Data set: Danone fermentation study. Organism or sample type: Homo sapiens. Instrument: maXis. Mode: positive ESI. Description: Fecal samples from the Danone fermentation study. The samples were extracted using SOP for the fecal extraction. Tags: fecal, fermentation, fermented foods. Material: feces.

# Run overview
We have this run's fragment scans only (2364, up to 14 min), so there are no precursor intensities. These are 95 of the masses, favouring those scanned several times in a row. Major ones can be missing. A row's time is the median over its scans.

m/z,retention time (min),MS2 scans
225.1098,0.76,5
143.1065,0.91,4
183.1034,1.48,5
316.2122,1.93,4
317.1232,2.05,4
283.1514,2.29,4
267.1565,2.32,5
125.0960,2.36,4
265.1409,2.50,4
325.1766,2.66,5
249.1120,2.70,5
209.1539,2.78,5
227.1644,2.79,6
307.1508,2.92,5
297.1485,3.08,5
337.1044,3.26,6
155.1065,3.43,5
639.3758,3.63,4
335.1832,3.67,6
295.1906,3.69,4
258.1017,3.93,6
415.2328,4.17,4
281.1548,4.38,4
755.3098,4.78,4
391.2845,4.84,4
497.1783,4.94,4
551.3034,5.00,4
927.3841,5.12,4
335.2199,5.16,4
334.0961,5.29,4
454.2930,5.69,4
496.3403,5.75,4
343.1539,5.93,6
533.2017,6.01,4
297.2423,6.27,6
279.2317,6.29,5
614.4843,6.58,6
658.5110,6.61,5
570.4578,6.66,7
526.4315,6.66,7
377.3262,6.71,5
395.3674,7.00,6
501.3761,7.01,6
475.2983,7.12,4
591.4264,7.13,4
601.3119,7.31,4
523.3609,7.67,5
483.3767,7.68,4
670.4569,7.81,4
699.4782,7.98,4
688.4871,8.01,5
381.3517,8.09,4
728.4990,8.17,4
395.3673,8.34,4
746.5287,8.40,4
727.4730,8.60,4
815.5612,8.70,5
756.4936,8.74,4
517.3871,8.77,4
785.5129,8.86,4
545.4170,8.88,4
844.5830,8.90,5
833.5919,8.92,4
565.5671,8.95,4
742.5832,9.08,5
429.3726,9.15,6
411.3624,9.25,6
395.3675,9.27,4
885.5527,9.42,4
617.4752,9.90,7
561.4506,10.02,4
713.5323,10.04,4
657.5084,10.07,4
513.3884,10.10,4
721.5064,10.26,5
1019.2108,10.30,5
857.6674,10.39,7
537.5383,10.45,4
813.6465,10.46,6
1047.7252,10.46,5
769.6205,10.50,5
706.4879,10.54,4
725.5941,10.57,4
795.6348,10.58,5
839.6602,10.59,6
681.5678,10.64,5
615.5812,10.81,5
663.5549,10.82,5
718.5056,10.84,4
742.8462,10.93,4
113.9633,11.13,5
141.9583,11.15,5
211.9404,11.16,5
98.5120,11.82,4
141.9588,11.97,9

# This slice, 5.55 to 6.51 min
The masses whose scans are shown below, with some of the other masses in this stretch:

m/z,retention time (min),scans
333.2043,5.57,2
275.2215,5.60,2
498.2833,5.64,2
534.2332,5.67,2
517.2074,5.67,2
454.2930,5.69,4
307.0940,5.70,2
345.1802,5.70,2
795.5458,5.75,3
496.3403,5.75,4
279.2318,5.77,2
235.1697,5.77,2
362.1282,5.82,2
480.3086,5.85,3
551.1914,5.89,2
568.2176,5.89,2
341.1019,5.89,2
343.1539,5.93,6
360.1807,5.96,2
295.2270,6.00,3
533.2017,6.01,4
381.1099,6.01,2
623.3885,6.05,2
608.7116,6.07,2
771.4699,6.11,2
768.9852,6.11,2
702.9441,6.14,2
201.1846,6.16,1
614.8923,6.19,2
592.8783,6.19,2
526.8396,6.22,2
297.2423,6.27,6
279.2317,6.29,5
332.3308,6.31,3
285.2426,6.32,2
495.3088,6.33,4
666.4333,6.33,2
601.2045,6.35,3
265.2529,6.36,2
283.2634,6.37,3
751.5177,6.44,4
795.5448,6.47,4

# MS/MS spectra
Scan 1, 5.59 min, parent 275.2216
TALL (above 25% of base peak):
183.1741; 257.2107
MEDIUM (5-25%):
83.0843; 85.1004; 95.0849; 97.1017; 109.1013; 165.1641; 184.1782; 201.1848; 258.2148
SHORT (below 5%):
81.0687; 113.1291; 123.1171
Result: [M+H]+ of MG 12:0, C15H30O4.

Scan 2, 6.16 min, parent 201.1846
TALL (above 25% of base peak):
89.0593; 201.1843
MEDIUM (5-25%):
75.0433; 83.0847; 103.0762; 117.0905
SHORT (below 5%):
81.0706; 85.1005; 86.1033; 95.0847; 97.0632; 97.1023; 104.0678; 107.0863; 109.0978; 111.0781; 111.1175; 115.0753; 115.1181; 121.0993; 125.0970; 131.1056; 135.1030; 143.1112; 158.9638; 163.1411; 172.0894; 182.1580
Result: The ion is C12H25O2+. Class: Fatty Acyls.

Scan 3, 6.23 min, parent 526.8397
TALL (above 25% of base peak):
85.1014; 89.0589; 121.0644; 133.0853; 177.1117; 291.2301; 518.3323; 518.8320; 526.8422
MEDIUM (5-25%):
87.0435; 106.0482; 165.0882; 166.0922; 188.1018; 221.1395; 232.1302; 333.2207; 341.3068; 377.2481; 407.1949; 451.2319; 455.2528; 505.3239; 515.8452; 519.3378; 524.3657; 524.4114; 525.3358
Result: By mass alone: 89.0589 C4H9O2+, 87.0435 C4H7O2+, 85.1014 C6H13+. Possible markers: 89.0589 (polyethylene glycol unit).

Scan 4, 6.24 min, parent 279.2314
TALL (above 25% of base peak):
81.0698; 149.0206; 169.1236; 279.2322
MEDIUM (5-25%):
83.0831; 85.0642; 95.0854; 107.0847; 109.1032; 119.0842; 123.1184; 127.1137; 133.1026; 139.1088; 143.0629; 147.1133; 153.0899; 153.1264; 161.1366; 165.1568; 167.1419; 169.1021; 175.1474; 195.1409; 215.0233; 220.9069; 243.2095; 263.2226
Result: Mass differences fit 2 H2O to 243.2095. Best ion formula, uncertain: C18H31O2+.

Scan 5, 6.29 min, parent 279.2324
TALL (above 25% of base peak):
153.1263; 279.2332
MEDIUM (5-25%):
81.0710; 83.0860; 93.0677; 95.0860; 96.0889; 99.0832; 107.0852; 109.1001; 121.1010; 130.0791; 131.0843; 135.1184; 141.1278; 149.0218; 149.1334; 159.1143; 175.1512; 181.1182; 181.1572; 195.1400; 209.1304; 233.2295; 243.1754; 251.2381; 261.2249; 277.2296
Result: Mass differences fit CO to 251.2381. The ion is C18H31O2+.

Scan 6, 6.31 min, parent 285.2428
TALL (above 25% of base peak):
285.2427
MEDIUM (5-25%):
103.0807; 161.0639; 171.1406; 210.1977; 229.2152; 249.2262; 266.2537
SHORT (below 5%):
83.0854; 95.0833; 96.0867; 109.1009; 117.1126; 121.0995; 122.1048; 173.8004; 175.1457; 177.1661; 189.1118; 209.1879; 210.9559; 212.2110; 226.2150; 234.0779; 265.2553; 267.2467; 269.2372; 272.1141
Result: Best ion formula, uncertain: C17H33O3+.

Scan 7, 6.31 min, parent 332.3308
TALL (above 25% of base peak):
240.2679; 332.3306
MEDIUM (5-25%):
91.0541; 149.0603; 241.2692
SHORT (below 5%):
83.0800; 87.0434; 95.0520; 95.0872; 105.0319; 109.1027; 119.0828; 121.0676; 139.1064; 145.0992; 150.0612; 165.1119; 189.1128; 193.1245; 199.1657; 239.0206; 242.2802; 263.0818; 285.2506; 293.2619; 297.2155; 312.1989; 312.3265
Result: [M]+ of C23H42N; probably Benzyl-dimethyl-tetradecylammonium, CCCCCCCCCCCCCC[N+](C)(C)Cc1ccccc1 or a near isomer. Class: Benzene and substituted derivatives. This scan alone may not settle the call.

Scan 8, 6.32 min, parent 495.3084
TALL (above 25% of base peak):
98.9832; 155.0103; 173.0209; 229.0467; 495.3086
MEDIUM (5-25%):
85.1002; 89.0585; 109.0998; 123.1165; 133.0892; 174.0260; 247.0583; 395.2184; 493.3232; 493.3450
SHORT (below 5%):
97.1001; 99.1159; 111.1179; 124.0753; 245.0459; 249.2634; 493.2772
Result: Tentatively the lipid LPG O-18:2 (C24H47O8P, [M+H]+).

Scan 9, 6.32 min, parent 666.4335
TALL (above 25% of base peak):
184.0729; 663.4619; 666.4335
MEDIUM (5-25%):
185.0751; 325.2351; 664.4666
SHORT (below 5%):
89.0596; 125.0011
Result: Likely the lipid PC 25:1;O2 (C33H64NO10P, [M+H]+). This scan alone may not settle the call.

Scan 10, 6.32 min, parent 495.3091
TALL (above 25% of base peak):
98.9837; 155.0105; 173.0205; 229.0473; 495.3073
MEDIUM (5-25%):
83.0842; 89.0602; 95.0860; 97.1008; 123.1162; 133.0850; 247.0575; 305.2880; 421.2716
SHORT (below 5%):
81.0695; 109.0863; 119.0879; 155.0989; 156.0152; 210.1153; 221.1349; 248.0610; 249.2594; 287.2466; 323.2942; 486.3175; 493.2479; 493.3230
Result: Likely the lipid LPG O-18:2 (C24H47O8P, [M+H]+).

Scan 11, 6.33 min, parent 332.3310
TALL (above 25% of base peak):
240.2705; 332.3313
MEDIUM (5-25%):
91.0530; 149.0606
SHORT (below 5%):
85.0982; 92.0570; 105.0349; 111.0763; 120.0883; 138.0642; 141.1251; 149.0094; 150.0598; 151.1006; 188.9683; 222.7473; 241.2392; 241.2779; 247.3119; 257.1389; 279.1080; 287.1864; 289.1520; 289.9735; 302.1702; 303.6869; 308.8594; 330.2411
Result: The ion is C23H42N+. This scan alone may not settle the call.

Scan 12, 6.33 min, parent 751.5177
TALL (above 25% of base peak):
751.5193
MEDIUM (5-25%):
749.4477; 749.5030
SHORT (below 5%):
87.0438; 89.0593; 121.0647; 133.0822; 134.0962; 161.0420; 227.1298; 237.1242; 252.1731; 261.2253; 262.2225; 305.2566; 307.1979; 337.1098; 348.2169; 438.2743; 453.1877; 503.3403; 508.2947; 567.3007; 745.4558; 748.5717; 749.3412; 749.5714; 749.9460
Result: Best ion formula, uncertain: C37H76NaO13+. This ion alone may not settle the call.

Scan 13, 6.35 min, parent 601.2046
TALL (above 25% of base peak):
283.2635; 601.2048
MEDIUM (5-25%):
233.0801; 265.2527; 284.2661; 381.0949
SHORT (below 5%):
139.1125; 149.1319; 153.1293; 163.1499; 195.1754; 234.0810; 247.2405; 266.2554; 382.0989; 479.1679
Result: Best ion formula, uncertain: C32H34NaO10+. This scan alone may not settle the call.

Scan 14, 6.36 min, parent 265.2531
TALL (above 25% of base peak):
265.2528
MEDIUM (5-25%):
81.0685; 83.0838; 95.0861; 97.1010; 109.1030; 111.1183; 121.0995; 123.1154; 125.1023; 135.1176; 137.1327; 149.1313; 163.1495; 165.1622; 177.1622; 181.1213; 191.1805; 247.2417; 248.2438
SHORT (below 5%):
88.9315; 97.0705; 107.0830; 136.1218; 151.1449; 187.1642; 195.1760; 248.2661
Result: Mass differences fit H2O to 247.2417. The ion is C18H33O+.

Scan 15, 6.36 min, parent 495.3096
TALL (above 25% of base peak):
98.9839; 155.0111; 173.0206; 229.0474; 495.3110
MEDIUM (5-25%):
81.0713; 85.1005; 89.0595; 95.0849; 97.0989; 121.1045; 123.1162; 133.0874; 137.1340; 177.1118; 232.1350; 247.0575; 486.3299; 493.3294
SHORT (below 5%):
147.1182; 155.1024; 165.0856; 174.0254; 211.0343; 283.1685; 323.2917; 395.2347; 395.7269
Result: Likely the lipid LPG O-18:2 (C24H47O8P, [M+H]+).

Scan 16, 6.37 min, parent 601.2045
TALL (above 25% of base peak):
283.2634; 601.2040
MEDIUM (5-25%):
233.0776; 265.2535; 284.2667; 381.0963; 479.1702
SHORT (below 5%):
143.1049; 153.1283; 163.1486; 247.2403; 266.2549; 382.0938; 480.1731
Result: Best ion formula, uncertain: C32H34NaO10+. This scan alone may not settle the call.

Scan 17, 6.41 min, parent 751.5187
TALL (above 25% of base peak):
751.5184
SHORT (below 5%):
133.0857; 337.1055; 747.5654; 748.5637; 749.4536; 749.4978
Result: Best ion formula, uncertain: C37H76NaO13+. This ion alone may not settle the call.

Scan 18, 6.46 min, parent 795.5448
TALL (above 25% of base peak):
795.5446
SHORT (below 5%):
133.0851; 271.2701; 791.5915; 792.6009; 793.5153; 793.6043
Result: The ion is C39H80NaO14+. This ion alone may not settle the call.

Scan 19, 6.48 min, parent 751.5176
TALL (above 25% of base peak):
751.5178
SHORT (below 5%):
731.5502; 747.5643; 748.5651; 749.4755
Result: Best ion formula, uncertain: C37H76NaO13+. This ion alone may not settle the call.

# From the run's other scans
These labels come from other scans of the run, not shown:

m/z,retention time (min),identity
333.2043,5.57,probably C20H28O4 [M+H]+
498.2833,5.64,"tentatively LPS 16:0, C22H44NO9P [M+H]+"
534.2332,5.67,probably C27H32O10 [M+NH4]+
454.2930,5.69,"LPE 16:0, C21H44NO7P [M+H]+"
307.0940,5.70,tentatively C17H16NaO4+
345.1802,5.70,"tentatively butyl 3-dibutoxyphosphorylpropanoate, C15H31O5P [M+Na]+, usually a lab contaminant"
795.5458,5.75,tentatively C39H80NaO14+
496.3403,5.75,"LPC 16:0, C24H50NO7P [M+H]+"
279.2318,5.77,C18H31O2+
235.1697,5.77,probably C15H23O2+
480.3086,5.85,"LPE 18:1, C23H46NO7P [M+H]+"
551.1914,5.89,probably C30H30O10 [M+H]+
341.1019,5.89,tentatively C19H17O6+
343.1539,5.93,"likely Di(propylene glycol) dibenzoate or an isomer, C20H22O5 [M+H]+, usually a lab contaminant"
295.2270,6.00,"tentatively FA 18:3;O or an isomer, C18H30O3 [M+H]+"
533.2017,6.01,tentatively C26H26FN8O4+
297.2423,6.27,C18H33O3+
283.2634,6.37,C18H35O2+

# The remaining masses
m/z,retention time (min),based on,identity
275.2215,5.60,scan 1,"MG 12:0, C15H30O4 [M+H]+"
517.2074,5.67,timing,probably [M+H]+ of the molecule that gives 534.2332 (C27H32O10)
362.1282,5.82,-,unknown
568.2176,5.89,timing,probably [M+NH4]+ of the molecule that gives 551.1914 (C30H30O10)
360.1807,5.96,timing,"probably [M+NH4]+ of the molecule that gives 343.1539 (likely Di(propylene glycol) dibenzoate or an isomer), usually a lab contaminant"
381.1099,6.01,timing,"probably [M+K]+ of the molecule that gives 343.1539 (likely Di(propylene glycol) dibenzoate or an isomer), usually a lab contaminant"
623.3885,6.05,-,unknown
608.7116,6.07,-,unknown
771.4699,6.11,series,"likely a PEG-type polymer or detergent, one of a series 44.026 Da apart in neutral mass"
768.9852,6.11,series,"likely a PEG-type polymer or detergent, one of a series 44.026 Da apart in neutral mass"
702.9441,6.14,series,"likely a PEG-type polymer or detergent, one of a series 44.026 Da apart in neutral mass"
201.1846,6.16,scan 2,C12H25O2+
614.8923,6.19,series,"likely a PEG-type polymer or detergent, one of a series 44.026 Da apart in neutral mass"
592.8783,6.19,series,"likely a PEG-type polymer or detergent, one of a series 44.026 Da apart in neutral mass"
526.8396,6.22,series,"likely a PEG-type polymer or detergent, one of a series 44.026 Da apart in neutral mass"
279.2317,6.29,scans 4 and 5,tentatively C18H31O2+
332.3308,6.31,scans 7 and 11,"likely Benzyl-dimethyl-tetradecylammonium or an isomer, C23H42N [M]+, usually a lab contaminant"
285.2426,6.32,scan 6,tentatively C17H33O3+
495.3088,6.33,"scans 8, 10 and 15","likely LPG O-18:2, C24H47O8P [M+H]+"
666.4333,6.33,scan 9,"likely PC 25:1;O2, C33H64NO10P [M+H]+"
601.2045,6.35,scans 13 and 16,tentatively C32H34NaO10+
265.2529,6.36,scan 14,probably C18H33O+
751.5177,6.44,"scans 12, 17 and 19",tentatively C37H76NaO13+
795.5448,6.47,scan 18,probably C39H80NaO14+

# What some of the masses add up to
- At 5.67 min, 2 masses probably come from one molecule, C27H32O10: 534.2332 [M+NH4]+ and 517.2074 [M+H]+.
- At 5.89 min, 2 masses probably come from one molecule, C30H30O10: 551.1914 [M+H]+ and 568.2176 [M+NH4]+.
- At 5.93 min, 3 masses probably come from one molecule, likely Di(propylene glycol) dibenzoate or an isomer (C20H22O5), usually a lab contaminant: 343.1539 [M+H]+, 360.1807 [M+NH4]+ and 381.1099 [M+K]+.